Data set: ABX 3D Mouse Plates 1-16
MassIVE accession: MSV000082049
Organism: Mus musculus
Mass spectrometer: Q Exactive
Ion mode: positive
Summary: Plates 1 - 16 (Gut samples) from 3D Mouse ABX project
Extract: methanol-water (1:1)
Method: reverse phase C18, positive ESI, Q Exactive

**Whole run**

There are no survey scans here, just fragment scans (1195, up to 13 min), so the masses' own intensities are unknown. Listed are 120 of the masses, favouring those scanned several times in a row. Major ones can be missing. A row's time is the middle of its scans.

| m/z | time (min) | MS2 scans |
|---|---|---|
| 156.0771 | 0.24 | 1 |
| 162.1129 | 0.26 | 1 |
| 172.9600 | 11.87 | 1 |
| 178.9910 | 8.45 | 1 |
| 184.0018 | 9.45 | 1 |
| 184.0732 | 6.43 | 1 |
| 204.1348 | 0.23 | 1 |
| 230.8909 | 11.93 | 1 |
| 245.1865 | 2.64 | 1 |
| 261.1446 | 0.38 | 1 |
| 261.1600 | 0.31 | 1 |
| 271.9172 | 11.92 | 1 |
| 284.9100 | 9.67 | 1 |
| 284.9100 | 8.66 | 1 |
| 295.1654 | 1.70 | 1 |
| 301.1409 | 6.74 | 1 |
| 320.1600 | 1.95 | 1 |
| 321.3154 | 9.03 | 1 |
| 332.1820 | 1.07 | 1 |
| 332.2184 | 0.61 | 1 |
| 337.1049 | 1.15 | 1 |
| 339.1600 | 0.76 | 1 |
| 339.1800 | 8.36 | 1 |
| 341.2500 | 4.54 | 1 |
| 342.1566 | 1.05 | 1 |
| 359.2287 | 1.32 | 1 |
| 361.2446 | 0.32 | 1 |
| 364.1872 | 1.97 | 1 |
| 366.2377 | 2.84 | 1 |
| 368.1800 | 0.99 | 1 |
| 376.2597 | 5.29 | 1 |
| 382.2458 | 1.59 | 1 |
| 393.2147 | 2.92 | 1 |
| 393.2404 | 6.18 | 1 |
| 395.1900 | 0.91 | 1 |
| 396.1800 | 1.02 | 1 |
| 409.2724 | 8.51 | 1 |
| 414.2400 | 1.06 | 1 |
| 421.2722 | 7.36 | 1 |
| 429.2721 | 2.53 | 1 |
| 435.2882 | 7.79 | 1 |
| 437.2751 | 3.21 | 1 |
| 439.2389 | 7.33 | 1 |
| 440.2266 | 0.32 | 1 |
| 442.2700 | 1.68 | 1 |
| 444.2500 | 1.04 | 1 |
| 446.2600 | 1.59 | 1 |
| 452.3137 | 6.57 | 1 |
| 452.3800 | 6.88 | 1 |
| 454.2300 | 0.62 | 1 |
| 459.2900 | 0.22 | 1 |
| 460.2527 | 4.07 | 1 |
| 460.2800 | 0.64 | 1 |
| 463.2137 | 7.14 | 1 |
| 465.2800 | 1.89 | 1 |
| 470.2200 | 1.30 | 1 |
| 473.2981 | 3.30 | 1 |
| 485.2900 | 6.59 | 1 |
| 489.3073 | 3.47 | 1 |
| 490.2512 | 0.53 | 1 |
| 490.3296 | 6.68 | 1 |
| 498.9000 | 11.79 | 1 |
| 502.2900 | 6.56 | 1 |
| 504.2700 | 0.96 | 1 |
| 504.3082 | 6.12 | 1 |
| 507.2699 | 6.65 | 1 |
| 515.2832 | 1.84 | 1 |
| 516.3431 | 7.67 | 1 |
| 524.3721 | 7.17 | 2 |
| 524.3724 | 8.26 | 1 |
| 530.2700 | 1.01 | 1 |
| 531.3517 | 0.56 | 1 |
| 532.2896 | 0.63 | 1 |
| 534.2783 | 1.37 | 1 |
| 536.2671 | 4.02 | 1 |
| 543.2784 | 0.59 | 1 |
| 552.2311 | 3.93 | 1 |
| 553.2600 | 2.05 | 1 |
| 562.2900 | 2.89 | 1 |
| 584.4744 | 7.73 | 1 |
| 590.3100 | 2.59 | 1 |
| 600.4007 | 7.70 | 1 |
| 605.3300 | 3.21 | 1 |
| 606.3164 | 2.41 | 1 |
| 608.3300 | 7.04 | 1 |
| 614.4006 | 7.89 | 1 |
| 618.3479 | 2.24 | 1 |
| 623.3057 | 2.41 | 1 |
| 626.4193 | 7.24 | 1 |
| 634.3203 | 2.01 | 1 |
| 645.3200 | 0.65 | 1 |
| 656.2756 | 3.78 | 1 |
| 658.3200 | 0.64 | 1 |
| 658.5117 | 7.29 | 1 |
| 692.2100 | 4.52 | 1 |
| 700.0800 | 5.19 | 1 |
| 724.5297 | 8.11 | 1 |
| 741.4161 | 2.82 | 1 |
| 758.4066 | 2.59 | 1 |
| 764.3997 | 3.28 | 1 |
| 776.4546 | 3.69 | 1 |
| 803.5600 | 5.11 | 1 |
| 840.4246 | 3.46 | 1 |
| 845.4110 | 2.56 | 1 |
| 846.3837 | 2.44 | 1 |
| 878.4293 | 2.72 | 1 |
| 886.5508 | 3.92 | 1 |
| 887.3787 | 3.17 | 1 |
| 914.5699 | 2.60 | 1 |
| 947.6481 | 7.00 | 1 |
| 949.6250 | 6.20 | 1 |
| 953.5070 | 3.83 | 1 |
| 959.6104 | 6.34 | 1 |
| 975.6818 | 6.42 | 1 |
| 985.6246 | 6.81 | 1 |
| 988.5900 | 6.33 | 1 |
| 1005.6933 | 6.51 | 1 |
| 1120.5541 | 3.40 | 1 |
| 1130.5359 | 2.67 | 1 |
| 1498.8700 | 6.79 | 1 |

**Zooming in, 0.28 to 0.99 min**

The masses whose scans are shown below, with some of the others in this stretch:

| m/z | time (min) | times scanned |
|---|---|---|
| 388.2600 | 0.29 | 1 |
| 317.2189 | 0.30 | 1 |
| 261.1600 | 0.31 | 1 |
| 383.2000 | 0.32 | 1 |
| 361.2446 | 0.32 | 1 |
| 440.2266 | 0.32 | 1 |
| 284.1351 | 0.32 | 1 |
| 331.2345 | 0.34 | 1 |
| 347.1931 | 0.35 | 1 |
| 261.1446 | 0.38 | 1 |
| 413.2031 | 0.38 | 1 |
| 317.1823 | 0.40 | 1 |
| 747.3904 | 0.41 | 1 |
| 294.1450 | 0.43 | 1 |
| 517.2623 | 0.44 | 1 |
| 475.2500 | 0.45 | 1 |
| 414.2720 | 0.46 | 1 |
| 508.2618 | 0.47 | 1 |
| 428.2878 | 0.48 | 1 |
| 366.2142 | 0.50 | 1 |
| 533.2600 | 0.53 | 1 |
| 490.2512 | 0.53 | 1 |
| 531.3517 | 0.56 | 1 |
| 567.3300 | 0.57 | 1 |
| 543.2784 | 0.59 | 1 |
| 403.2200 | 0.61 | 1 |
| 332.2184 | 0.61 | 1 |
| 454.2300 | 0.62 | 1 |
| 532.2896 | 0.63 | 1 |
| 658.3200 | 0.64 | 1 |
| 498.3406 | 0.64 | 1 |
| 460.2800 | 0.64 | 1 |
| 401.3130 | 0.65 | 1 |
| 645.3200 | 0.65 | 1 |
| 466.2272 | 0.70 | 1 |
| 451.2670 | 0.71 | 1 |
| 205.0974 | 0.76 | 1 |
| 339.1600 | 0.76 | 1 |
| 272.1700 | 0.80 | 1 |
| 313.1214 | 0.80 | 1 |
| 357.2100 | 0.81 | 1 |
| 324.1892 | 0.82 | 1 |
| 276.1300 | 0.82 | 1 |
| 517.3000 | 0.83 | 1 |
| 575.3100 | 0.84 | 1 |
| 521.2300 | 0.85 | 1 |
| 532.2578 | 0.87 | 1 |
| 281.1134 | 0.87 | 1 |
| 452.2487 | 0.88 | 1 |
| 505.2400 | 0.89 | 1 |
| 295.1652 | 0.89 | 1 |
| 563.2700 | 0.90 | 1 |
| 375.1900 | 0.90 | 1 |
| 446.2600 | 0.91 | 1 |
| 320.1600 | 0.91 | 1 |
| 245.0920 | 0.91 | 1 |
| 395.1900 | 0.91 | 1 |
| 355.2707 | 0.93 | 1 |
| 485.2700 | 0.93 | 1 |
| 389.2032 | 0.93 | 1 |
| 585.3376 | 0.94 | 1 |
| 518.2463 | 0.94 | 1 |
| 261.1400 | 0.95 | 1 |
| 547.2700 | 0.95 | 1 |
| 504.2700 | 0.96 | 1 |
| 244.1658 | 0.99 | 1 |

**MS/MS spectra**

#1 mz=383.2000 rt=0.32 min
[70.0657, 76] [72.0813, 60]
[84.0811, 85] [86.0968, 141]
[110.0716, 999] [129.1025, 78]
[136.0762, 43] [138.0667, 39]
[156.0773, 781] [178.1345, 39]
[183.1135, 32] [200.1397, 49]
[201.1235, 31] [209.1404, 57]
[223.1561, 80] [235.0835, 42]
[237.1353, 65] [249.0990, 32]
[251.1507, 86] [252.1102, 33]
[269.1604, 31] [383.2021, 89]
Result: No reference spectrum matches. Formula: undetermined. By mass alone: 156.0773 C6H10N3O2+, 110.0716 C5H8N3+, 86.0968 C5H12N+, 84.0811 C5H10N+, 72.0813 C4H10N+, 70.0657 C4H8N+. Often a marker: 110.0716 (histidine immonium); isomers are possible.

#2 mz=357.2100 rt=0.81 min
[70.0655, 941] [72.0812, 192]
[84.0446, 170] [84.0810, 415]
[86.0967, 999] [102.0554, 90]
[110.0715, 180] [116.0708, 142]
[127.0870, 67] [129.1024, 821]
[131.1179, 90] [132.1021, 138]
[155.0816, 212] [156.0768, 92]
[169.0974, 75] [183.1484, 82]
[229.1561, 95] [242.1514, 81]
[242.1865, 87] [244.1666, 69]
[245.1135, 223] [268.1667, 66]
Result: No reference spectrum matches. Formula: undetermined. By mass alone: 156.0768 C6H10N3O2+, 155.0816 C7H11N2O2+, 132.1021 C6H14NO2+, 127.0870 C6H11N2O+, 116.0708 C5H10NO2+, 110.0715 C5H8N3+, 102.0554 C4H8NO2+, 86.0967 C5H12N+, 84.0810 C5H10N+, 84.0446 C4H6NO+, 72.0812 C4H10N+, 70.0655 C4H8N+. Often a marker: 110.0715 (histidine immonium), 86.0967 (leucine or isoleucine immonium), 84.0810 (lysine or pipecolate immonium); isomers are possible.

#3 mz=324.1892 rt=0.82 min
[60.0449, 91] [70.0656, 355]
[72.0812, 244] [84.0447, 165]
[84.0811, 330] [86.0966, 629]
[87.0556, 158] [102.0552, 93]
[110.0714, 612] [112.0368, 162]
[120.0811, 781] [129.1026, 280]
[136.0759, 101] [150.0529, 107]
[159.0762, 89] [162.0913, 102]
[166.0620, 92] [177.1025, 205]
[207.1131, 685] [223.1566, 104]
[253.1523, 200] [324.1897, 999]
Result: Best ion formula, uncertain: C14H27N3NaO4+.
Peak formulas, by exact mass:
- 324.1897 C14H27N3NaO4+ (precursor)
- 253.1523 C11H22N2NaO3+
- 223.1566 C13H21NO2+•
- 207.1131 C11H15N2O2+
- 177.1025 C10H13N2O+
- 166.0620 C7H8N3O2+
- 162.0913 C10H12NO+
- 159.0762 C6H11N2O3+
- 150.0529 C6H9NNaO2+
- 136.0759 C8H10NO+
- 120.0811 C8H10N+
- 112.0368 C3H7NNaO2+
- 110.0714 C5H8N3+
- 102.0552 C4H8NO2+
- 87.0556 C3H7N2O+
- 86.0966 C5H12N+
- 84.0811 C5H10N+
- 84.0447 C4H6NO+
- 72.0812 C4H10N+
- 70.0656 C4H8N+
- 60.0449 C2H6NO+

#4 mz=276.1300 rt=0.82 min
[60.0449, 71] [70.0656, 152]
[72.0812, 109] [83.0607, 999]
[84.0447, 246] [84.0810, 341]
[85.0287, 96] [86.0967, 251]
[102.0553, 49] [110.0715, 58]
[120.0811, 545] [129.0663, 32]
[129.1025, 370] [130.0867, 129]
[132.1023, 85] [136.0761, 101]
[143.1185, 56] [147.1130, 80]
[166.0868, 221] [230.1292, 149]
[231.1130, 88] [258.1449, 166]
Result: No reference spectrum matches. Candidate ion formulas, none certain: C9H18N5O5+, score 0.16. By mass alone: 147.1130 C6H15N2O2+, 110.0715 C5H8N3+, 83.0607 C4H7N2+, 72.0812 C4H10N+, 70.0656 C4H8N+, 60.0449 C2H6NO+. Often a marker: 70.0656 (proline immonium); isomers are possible.

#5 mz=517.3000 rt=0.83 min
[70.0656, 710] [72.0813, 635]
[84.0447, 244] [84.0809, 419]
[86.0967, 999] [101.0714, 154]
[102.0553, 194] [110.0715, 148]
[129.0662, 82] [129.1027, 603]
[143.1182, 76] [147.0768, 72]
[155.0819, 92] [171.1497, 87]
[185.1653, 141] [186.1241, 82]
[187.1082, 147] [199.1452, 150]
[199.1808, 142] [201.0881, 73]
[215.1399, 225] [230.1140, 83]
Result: Best ion formula, uncertain: C22H41N6O8+. This scan alone may not settle the call.
Peak formulas, by exact mass:
- 230.1140 C9H16N3O4+
- 215.1399 C10H19N2O3+
- 199.1808 C11H23N2O+
- 199.1452 C10H19N2O2+
- 187.1082 C8H15N2O3+
- 186.1241 C8H16N3O2+
- 185.1653 C10H21N2O+
- 171.1497 C9H19N2O+
- 155.0819 C7H11N2O2+
- 147.0768 C5H11N2O3+
- 143.1182 C7H15N2O+
- 129.0662 C5H9N2O2+
- 110.0715 C5H8N3+
- 102.0553 C4H8NO2+
- 101.0714 C4H9N2O+
- 86.0967 C5H12N+
- 84.0809 C5H10N+
- 84.0447 C4H6NO+
- 72.0813 C4H10N+
- 70.0656 C4H8N+

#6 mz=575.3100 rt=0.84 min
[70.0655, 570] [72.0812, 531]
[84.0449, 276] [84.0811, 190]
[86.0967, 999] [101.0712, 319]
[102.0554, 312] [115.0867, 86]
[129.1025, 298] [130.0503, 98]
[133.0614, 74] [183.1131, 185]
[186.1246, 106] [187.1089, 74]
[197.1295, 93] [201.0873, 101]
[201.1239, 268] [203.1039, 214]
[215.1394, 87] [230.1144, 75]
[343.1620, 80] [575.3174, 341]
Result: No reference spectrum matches. Formula: undetermined. By mass alone: 130.0503 C5H8NO3+, 115.0867 C5H11N2O+, 102.0554 C4H8NO2+, 101.0712 C4H9N2O+, 86.0967 C5H12N+, 84.0811 C5H10N+, 84.0449 C4H6NO+, 72.0812 C4H10N+, 70.0655 C4H8N+. Often a marker: 86.0967 (leucine or isoleucine immonium), 84.0811 (lysine or pipecolate immonium), 84.0449 (glutamate or glutamine fragment); isomers are possible.

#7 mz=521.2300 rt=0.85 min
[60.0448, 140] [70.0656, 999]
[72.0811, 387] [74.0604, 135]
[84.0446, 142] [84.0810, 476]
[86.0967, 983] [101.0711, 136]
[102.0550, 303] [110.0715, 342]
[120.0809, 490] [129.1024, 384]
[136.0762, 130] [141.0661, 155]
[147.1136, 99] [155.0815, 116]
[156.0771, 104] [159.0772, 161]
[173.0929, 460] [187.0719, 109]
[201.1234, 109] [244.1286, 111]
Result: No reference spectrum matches. Candidate ion formulas, none certain: C30H29N6O3+, score 0.09. By mass alone: 173.0929 C7H13N2O3+, 159.0772 C6H11N2O3+, 156.0771 C6H10N3O2+, 147.1136 C6H15N2O2+, 141.0661 C6H9N2O2+, 136.0762 C8H10NO+, 120.0809 C8H10N+, 110.0715 C5H8N3+, 102.0550 C4H8NO2+, 101.0711 C4H9N2O+, 86.0967 C5H12N+, 84.0810 C5H10N+, 84.0446 C4H6NO+, 74.0604 C3H8NO+, 72.0811 C4H10N+, 70.0656 C4H8N+, 60.0448 C2H6NO+. Often a marker: 120.0809 (phenylalanine immonium), 110.0715 (histidine immonium), 86.0967 (leucine or isoleucine immonium); isomers are possible.

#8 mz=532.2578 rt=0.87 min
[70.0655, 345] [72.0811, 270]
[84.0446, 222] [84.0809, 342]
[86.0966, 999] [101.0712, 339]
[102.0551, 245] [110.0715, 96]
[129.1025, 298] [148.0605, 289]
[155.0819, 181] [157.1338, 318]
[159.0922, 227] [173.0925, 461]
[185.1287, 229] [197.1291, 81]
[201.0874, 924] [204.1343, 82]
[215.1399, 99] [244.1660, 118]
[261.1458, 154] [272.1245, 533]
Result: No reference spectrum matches. Formula: undetermined. By mass alone: 173.0925 C7H13N2O3+, 159.0922 C10H11N2+, 157.1338 C8H17N2O+, 155.0819 C7H11N2O2+, 110.0715 C5H8N3+, 102.0551 C4H8NO2+, 101.0712 C4H9N2O+, 86.0966 C5H12N+, 84.0809 C5H10N+, 84.0446 C4H6NO+, 72.0811 C4H10N+, 70.0655 C4H8N+. Often a marker: 159.0922 (tryptophan immonium), 86.0966 (leucine or isoleucine immonium), 84.0809 (lysine or pipecolate immonium); isomers are possible.

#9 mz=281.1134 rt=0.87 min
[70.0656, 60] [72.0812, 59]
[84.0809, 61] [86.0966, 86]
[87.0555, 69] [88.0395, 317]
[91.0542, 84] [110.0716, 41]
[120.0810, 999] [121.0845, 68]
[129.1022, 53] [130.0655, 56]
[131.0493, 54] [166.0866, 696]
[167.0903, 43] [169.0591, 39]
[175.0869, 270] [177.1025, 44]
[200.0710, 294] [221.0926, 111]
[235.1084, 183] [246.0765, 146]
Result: Level 2: Asp-Phe | C13H16N2O5 | [M+H]+ | NC(CC(=O)O)C(O)=NC(Cc1ccccc1)C(=O)O.
Peak formulas, by exact mass:
- 246.0765 C13H12NO4+
- 235.1084 C12H15N2O3+
- 221.0926 C11H13N2O3+ (piece *C(N)C(O)=NC(Cc1ccccc1)C(=O)O)
- 200.0710 C12H10NO2+
- 175.0869 C10H11N2O+
- 166.0866 C9H12NO2+
- 131.0493 C9H7O+
- 130.0655 C9H8N+
- 120.0810 C8H10N+ phenylalanine immonium
- 91.0542 C7H7+ benzyl/tropylium
- 88.0395 C3H6NO2+

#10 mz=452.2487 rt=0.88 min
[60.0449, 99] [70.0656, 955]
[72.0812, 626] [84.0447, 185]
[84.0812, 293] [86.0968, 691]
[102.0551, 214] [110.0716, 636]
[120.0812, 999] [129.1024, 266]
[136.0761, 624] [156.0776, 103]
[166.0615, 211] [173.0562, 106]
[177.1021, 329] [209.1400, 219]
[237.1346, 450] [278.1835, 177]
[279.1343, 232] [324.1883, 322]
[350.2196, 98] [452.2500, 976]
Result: Likely formula C19H35N5O6 ([M+Na]+, ion C19H35N5NaO6+).
Peak formulas, by exact mass:
- 452.2500 C19H35N5NaO6+ (precursor)
- 350.2196 C17H28N5O3+
- 324.1883 C11H26N5O6+
- 279.1343 C14H19N2O4+
- 209.1400 C10H17N4O+
- 177.1021 C10H13N2O+
- 173.0562 C6H9N2O4+
- 166.0615 C7H8N3O2+
- 156.0776 C6H10N3O2+
- 136.0761 C8H10NO+
- 120.0812 C8H10N+
- 110.0716 C5H8N3+
- 102.0551 C4H8NO2+
- 86.0968 C5H12N+
- 84.0812 C5H10N+
- 84.0447 C4H6NO+
- 72.0812 C4H10N+
- 70.0656 C4H8N+
- 60.0449 C2H6NO+

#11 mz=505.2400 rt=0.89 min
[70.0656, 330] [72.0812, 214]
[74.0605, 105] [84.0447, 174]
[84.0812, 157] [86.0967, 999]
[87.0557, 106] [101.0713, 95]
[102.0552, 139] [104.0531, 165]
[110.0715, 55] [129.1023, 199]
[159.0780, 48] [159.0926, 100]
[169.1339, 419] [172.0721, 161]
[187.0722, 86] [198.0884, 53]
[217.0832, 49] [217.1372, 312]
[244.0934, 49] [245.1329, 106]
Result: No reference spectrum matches. Candidate ion formulas, none certain: C23H41N2O6S2+, score 0.16. By mass alone: 172.0721 C6H10N3O3+, 169.1339 C9H17N2O+, 159.0926 C10H11N2+, 110.0715 C5H8N3+, 102.0552 C4H8NO2+, 101.0713 C4H9N2O+, 87.0557 C3H7N2O+, 86.0967 C5H12N+, 84.0812 C5H10N+, 84.0447 C4H6NO+, 74.0605 C3H8NO+, 72.0812 C4H10N+, 70.0656 C4H8N+. Often a marker: 86.0967 (leucine or isoleucine immonium), 84.0812 (lysine or pipecolate immonium), 84.0447 (glutamate or glutamine fragment); isomers are possible.

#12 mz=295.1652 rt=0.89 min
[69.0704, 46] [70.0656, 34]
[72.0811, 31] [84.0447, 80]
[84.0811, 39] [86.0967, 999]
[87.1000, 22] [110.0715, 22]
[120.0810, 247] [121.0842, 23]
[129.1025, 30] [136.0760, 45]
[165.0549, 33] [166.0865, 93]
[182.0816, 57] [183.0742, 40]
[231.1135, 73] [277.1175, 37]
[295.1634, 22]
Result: Tentatively H-Leu-Tyr-OH, CC(C)CC(N)C(=O)NC(Cc1ccc(O)cc1)C(=O)O or a related isomer (C15H22N2O4, [M+H]+). Likely class: Carboxylic acids and derivatives.
Peak formulas, by exact mass:
- 295.1634 C15H23N2O4+ (precursor)
- 231.1135 C13H15N2O2+
- 182.0816 C9H12NO3+
- 166.0865 C9H12NO2+
- 136.0760 C8H10NO+
- 120.0810 C8H10N+
- 86.0967 C5H12N+
- 84.0447 C4H6NO+
- 69.0704 C5H9+

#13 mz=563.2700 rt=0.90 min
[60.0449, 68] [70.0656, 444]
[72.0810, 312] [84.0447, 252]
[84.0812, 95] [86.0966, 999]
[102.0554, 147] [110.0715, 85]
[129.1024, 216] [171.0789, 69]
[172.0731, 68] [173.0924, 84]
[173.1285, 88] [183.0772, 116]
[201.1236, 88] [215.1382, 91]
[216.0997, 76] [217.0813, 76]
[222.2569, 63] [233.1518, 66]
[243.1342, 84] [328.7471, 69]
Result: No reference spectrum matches. Formula: undetermined. By mass alone: 173.0924 C7H13N2O3+, 110.0715 C5H8N3+, 102.0554 C4H8NO2+, 86.0966 C5H12N+, 84.0812 C5H10N+, 84.0447 C4H6NO+, 72.0810 C4H10N+, 70.0656 C4H8N+, 60.0449 C2H6NO+. Often a marker: 86.0966 (leucine or isoleucine immonium), 84.0447 (glutamate or glutamine fragment), 70.0656 (proline immonium); isomers are possible.

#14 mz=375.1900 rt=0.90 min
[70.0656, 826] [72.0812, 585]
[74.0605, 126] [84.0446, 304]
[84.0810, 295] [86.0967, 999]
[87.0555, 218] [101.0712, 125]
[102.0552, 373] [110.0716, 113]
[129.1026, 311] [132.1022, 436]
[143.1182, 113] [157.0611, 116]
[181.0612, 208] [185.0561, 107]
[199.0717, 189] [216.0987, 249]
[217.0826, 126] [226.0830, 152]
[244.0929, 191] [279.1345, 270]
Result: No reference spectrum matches. Formula: undetermined. By mass alone: 157.0611 C6H9N2O3+, 143.1182 C7H15N2O+, 132.1022 C6H14NO2+, 110.0716 C5H8N3+, 102.0552 C4H8NO2+, 101.0712 C4H9N2O+, 87.0555 C3H7N2O+, 86.0967 C5H12N+, 84.0810 C5H10N+, 84.0446 C4H6NO+, 74.0605 C3H8NO+, 72.0812 C4H10N+, 70.0656 C4H8N+. Often a marker: 86.0967 (leucine or isoleucine immonium), 84.0810 (lysine or pipecolate immonium), 84.0446 (glutamate or glutamine fragment); isomers are possible.

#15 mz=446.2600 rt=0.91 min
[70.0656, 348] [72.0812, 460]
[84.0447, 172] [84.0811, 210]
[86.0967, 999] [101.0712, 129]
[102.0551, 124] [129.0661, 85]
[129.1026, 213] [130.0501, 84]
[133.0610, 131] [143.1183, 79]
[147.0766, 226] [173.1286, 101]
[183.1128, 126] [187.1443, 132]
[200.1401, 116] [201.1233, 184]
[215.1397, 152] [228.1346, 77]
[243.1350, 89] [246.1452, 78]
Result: Likely formula C19H35N5O7 ([M+H]+, ion C19H36N5O7+). This scan alone may not settle the call.
Peak formulas, by exact mass:
- 246.1452 C10H20N3O4+
- 243.1350 C11H19N2O4+
- 228.1346 C10H18N3O3+
- 215.1397 C10H19N2O3+
- 201.1233 C9H17N2O3+
- 200.1401 C9H18N3O2+
- 187.1443 C9H19N2O2+
- 183.1128 C9H15N2O2+
- 173.1286 C8H17N2O2+
- 147.0766 C5H11N2O3+
- 143.1183 C7H15N2O+
- 133.0610 C4H9N2O3+
- 130.0501 C5H8NO3+
- 129.0661 C5H9N2O2+
- 102.0551 C4H8NO2+
- 101.0712 C4H9N2O+
- 86.0967 C5H12N+
- 84.0811 C5H10N+
- 84.0447 C4H6NO+
- 72.0812 C4H10N+
- 70.0656 C4H8N+
Ranked candidates for C19H35N5O7 [M+H]+:
- CC(C)CC(NC(=O)C(CO)NC(=O)C(CCC(N)=O)NC(=O)C(N)C(C)C)C(=O)O (in silico) 0.08
- CCC(C)C(NC(=O)C(CO)NC(=O)C(CCC(N)=O)NC(=O)C(N)C(C)C)C(=O)O (in silico) 0.04
- not listed 0.88

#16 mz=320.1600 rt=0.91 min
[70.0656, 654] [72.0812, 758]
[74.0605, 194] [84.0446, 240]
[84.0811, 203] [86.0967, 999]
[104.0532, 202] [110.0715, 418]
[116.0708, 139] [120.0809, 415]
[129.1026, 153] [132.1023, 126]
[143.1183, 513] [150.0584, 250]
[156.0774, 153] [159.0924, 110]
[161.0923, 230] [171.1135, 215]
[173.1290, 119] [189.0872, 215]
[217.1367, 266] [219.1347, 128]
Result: Best ion formula, uncertain: C16H22N3O4+. This scan alone may not settle the call.
Peak formulas, by exact mass:
- 189.0872 C7H13N2O4+
- 173.1290 C8H17N2O2+
- 171.1135 C8H15N2O2+
- 161.0923 C6H13N2O3+
- 159.0924 C10H11N2+
- 156.0774 C6H10N3O2+
- 143.1183 C7H15N2O+
- 132.1023 C6H14NO2+
- 120.0809 C8H10N+
- 116.0708 C5H10NO2+
- 110.0715 C5H8N3+
- 86.0967 C5H12N+
- 84.0811 C5H10N+
- 84.0446 C4H6NO+
- 74.0605 C3H8NO+
- 72.0812 C4H10N+
- 70.0656 C4H8N+

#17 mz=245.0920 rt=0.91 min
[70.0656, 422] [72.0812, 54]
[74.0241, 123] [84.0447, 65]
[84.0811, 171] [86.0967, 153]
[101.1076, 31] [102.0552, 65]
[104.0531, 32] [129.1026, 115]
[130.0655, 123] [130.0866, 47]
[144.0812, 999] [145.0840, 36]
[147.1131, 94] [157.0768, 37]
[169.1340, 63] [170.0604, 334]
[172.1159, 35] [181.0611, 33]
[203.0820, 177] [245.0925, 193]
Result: Elutes with scan 9, and the two masses fit one molecule, C13H16N2O5, as [M+H]+ there and [M+H-2H2O]+ here. The ion is then C13H13N2O3+.
Peak formulas, by exact mass:
- 245.0925 C13H13N2O3+ (precursor)
- 203.0820 C11H11N2O2+
- 170.0604 C11H8NO+
- 144.0812 C10H10N+
- 130.0655 C9H8N+
- 102.0552 C4H8NO2+
- 84.0447 C4H6NO+
- 74.0241 C2H4NO2+
- 70.0656 C4H8N+
Ranked candidates for C13H12N2O3 [M+H]+:
- 2-[2-(1H-indol-3-yl)-4-oxoazetidin-1-yl]acetic acid, O=C(O)CN1C(=O)CC1c1c[nH]c2ccccc12 0.10
- O=Cn1c2c(c3ccccc31)CC(C(=O)O)NC2 0.07
- not listed 0.83

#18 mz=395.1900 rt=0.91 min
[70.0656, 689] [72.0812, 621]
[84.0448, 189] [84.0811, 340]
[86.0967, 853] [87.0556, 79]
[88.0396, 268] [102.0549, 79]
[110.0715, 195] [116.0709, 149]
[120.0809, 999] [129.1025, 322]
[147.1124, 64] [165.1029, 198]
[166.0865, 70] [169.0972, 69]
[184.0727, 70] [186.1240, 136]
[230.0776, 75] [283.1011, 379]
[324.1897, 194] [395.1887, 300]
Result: Best ion formula, uncertain: C16H28N4NaO6+. This ion alone may not settle the call.
Peak formulas, by exact mass:
- 395.1887 C16H28N4NaO6+ (precursor)
- 324.1897 C14H27N3NaO4+
- 283.1011 C9H16N4NaO5+
- 230.0776 C8H12N3O5+
- 186.1240 C8H16N3O2+
- 169.0972 C8H13N2O2+
- 166.0865 C9H12NO2+
- 165.1029 C9H13N2O+
- 147.1124 C6H15N2O2+
- 120.0809 C8H10N+
- 116.0709 C5H10NO2+
- 110.0715 C5H8N3+
- 102.0549 C4H8NO2+
- 88.0396 C3H6NO2+
- 87.0556 C3H7N2O+
- 86.0967 C5H12N+
- 84.0811 C5H10N+
- 84.0448 C4H6NO+
- 72.0812 C4H10N+
- 70.0656 C4H8N+

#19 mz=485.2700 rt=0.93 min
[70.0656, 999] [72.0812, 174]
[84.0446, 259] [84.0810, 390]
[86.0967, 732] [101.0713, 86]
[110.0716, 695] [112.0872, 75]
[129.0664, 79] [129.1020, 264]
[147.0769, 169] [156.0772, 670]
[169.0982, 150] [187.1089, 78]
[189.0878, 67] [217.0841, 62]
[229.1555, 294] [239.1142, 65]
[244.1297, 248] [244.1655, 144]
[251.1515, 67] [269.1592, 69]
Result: Likely formula C21H36N6O7 ([M+H]+, ion C21H37N6O7+).
Peak formulas, by exact mass:
- 269.1592 C11H25O7+
- 251.1515 C12H19N4O2+
- 244.1655 C11H22N3O3+
- 244.1297 C10H18N3O4+
- 239.1142 C10H15N4O3+
- 229.1555 C11H21N2O3+
- 217.0841 C9H9N6O+
- 187.1089 C8H15N2O3+
- 169.0982 C8H13N2O2+
- 156.0772 C6H10N3O2+
- 147.0769 C5H11N2O3+
- 129.0664 C5H9N2O2+
- 112.0872 C5H10N3+
- 110.0716 C5H8N3+
- 101.0713 C4H9N2O+
- 86.0967 C5H12N+
- 84.0810 C5H10N+
- 84.0446 C4H6NO+
- 72.0812 C4H10N+
- 70.0656 C4H8N+

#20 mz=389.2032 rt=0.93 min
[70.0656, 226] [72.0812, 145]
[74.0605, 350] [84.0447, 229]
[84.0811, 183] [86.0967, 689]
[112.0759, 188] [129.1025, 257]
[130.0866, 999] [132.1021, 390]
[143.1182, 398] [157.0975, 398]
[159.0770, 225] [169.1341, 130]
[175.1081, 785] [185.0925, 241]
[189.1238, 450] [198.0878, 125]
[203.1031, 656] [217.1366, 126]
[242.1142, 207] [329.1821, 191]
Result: Likely formula C16H28N4O7 ([M+H]+, ion C16H29N4O7+). This scan alone may not settle the call.
Peak formulas, by exact mass:
- 329.1821 C14H25N4O5+
- 242.1142 C10H16N3O4+
- 203.1031 C8H15N2O4+
- 198.0878 C8H12N3O3+
- 189.1238 C8H17N2O3+
- 185.0925 C8H13N2O3+
- 175.1081 C7H15N2O3+
- 169.1341 C9H17N2O+
- 159.0770 C6H11N2O3+
- 157.0975 C7H13N2O2+
- 143.1182 C7H15N2O+
- 132.1021 C6H14NO2+
- 130.0866 C6H12NO2+
- 112.0759 C6H10NO+
- 86.0967 C5H12N+
- 84.0811 C5H10N+
- 84.0447 C4H6NO+
- 74.0605 C3H8NO+
- 72.0812 C4H10N+
- 70.0656 C4H8N+

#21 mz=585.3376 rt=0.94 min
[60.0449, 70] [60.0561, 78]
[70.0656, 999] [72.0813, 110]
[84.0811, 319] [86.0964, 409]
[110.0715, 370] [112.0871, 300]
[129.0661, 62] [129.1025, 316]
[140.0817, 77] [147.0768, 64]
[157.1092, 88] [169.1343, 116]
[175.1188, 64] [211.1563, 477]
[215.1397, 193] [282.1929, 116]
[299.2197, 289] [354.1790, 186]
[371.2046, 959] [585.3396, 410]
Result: Likely formula C25H44N8O8 ([M+H]+, ion C25H45N8O8+). This scan alone may not settle the call.
Peak formulas, by exact mass:
- 585.3396 C25H45N8O8+ (precursor)
- 371.2046 C15H27N6O5+
- 354.1790 C15H24N5O5+
- 299.2197 C13H27N6O2+
- 215.1397 C10H19N2O3+
- 211.1563 C10H19N4O+
- 175.1188 C6H15N4O2+
- 169.1343 C9H17N2O+
- 157.1092 C6H13N4O+
- 147.0768 C5H11N2O3+
- 140.0817 C6H10N3O+
- 129.0661 C5H9N2O2+
- 112.0871 C5H10N3+
- 110.0715 C5H8N3+
- 86.0964 C5H12N+
- 84.0811 C5H10N+
- 72.0813 C4H10N+
- 70.0656 C4H8N+
- 60.0449 C2H6NO+

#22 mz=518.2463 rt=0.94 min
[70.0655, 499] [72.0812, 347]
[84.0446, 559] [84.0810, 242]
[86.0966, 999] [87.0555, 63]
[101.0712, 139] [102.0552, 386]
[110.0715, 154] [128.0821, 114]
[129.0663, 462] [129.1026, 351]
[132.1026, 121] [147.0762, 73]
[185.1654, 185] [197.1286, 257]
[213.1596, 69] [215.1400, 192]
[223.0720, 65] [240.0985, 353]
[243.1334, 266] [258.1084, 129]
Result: Likely formula C21H35N5O10 ([M+H]+, ion C21H36N5O10+).
Peak formulas, by exact mass:
- 258.1084 C10H16N3O5+
- 243.1334 C9H17N5O3+•
- 240.0985 C10H14N3O4+
- 223.0720 C10H11N2O4+
- 215.1400 C10H19N2O3+
- 213.1596 C11H21N2O2+
- 197.1286 C10H17N2O2+
- 185.1654 C10H21N2O+
- 147.0762 C5H11N2O3+
- 132.1026 C6H14NO2+
- 129.0663 C5H9N2O2+
- 128.0821 C5H10N3O+
- 110.0715 C5H8N3+
- 102.0552 C4H8NO2+
- 101.0712 C4H9N2O+
- 87.0555 C3H7N2O+
- 86.0966 C5H12N+
- 84.0810 C5H10N+
- 84.0446 C4H6NO+
- 72.0812 C4H10N+
- 70.0655 C4H8N+

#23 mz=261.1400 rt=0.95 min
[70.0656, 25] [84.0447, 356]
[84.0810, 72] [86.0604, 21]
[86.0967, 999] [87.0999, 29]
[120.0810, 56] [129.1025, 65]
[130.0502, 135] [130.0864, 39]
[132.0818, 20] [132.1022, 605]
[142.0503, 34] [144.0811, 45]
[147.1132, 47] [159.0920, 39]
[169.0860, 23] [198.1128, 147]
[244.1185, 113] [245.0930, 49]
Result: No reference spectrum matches. Formula: undetermined. By mass alone: 132.1022 C6H14NO2+, 86.0967 C5H12N+, 84.0810 C5H10N+, 84.0447 C4H6NO+. Often a marker: 86.0967 (leucine or isoleucine immonium), 84.0447 (glutamate or glutamine fragment); isomers are possible.

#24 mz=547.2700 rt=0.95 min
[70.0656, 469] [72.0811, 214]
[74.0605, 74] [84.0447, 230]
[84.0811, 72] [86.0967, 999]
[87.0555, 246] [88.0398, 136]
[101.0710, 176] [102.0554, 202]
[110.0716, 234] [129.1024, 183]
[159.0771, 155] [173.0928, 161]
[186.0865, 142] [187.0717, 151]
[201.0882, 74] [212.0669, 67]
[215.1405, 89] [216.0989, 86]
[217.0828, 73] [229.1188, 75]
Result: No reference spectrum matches. Formula: undetermined. By mass alone: 173.0928 C7H13N2O3+, 159.0771 C6H11N2O3+, 110.0716 C5H8N3+, 102.0554 C4H8NO2+, 101.0710 C4H9N2O+, 88.0398 C3H6NO2+, 87.0555 C3H7N2O+, 86.0967 C5H12N+, 84.0811 C5H10N+, 84.0447 C4H6NO+, 74.0605 C3H8NO+, 72.0811 C4H10N+, 70.0656 C4H8N+. Often a marker: 110.0716 (histidine immonium), 84.0447 (glutamate or glutamine fragment), 70.0656 (proline immonium); isomers are possible.

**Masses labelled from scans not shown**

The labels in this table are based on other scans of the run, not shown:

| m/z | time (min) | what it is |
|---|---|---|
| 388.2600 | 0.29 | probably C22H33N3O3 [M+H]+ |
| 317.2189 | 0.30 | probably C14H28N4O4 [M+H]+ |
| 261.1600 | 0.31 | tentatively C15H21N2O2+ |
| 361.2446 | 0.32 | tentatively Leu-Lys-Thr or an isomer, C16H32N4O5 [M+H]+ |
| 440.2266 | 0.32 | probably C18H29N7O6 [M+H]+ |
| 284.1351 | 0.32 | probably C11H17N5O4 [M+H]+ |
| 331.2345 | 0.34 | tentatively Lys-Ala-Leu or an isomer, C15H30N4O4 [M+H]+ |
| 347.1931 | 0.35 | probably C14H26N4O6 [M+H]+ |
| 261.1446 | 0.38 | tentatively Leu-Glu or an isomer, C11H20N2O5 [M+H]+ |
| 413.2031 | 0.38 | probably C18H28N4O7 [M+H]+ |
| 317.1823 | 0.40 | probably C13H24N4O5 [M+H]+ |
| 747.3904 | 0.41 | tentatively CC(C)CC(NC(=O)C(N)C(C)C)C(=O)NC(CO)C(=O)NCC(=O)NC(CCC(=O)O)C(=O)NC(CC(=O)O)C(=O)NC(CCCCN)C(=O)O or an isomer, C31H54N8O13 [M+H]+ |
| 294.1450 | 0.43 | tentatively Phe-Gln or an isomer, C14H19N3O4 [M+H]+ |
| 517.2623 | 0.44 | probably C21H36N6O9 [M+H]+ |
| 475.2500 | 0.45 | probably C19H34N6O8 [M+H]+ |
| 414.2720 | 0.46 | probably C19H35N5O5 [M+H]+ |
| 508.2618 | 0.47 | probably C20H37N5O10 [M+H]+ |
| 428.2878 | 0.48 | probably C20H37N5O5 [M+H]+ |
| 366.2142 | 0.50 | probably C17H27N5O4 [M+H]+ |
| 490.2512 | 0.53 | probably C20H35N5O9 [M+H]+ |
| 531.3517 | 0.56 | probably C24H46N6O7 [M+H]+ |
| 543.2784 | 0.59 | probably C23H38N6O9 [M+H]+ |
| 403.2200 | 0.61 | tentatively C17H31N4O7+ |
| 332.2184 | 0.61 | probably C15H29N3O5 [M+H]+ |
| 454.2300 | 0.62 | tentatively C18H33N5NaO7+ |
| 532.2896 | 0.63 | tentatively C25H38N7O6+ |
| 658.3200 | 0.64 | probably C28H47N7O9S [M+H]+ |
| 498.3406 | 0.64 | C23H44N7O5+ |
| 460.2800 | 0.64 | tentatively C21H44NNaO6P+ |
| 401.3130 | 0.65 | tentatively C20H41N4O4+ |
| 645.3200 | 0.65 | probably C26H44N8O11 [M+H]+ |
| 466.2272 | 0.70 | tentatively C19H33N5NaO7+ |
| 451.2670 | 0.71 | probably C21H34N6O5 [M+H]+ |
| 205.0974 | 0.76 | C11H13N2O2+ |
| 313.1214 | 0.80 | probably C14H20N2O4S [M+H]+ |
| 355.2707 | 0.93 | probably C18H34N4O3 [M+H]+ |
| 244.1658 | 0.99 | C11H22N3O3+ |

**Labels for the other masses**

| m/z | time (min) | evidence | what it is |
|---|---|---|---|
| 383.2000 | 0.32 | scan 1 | not assigned |
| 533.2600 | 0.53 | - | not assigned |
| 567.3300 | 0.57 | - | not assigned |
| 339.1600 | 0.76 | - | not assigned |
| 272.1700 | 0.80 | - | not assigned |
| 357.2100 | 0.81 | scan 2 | not assigned |
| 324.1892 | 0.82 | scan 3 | tentatively C14H27N3NaO4+ |
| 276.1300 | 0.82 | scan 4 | not assigned |
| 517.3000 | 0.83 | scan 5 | tentatively C22H41N6O8+ |
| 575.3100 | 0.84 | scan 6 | not assigned |
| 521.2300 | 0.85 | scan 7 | not assigned |
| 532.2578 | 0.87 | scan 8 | not assigned |
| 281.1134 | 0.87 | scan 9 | putatively Asp-Phe, C13H16N2O5 [M+H]+ |
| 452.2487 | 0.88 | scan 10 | probably C19H35N5O6 [M+Na]+ |
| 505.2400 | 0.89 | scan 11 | not assigned |
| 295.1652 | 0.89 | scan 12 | tentatively H-Leu-Tyr-OH or an isomer, C15H22N2O4 [M+H]+ |
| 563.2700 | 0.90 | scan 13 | not assigned |
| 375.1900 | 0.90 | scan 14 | not assigned |
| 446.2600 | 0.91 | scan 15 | probably C19H35N5O7 [M+H]+ |
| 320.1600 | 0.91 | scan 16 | tentatively C16H22N3O4+ |
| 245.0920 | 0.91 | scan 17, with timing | probably [M+H-2H2O]+ of the molecule that gives 281.1134 (putatively Asp-Phe) |
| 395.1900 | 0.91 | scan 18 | tentatively C16H28N4NaO6+ |
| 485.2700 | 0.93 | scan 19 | probably C21H36N6O7 [M+H]+ |
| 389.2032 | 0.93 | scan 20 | probably C16H28N4O7 [M+H]+ |
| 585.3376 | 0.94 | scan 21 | probably C25H44N8O8 [M+H]+ |
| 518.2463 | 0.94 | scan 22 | probably C21H35N5O10 [M+H]+ |
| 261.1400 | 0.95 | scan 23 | not assigned |
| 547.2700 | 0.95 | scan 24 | not assigned |
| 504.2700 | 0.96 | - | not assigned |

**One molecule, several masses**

- At 0.87 min, 2 masses probably come from one molecule, putatively Asp-Phe (C13H16N2O5): 281.1134 [M+H]+ and 245.0920 [M+H-2H2O]+.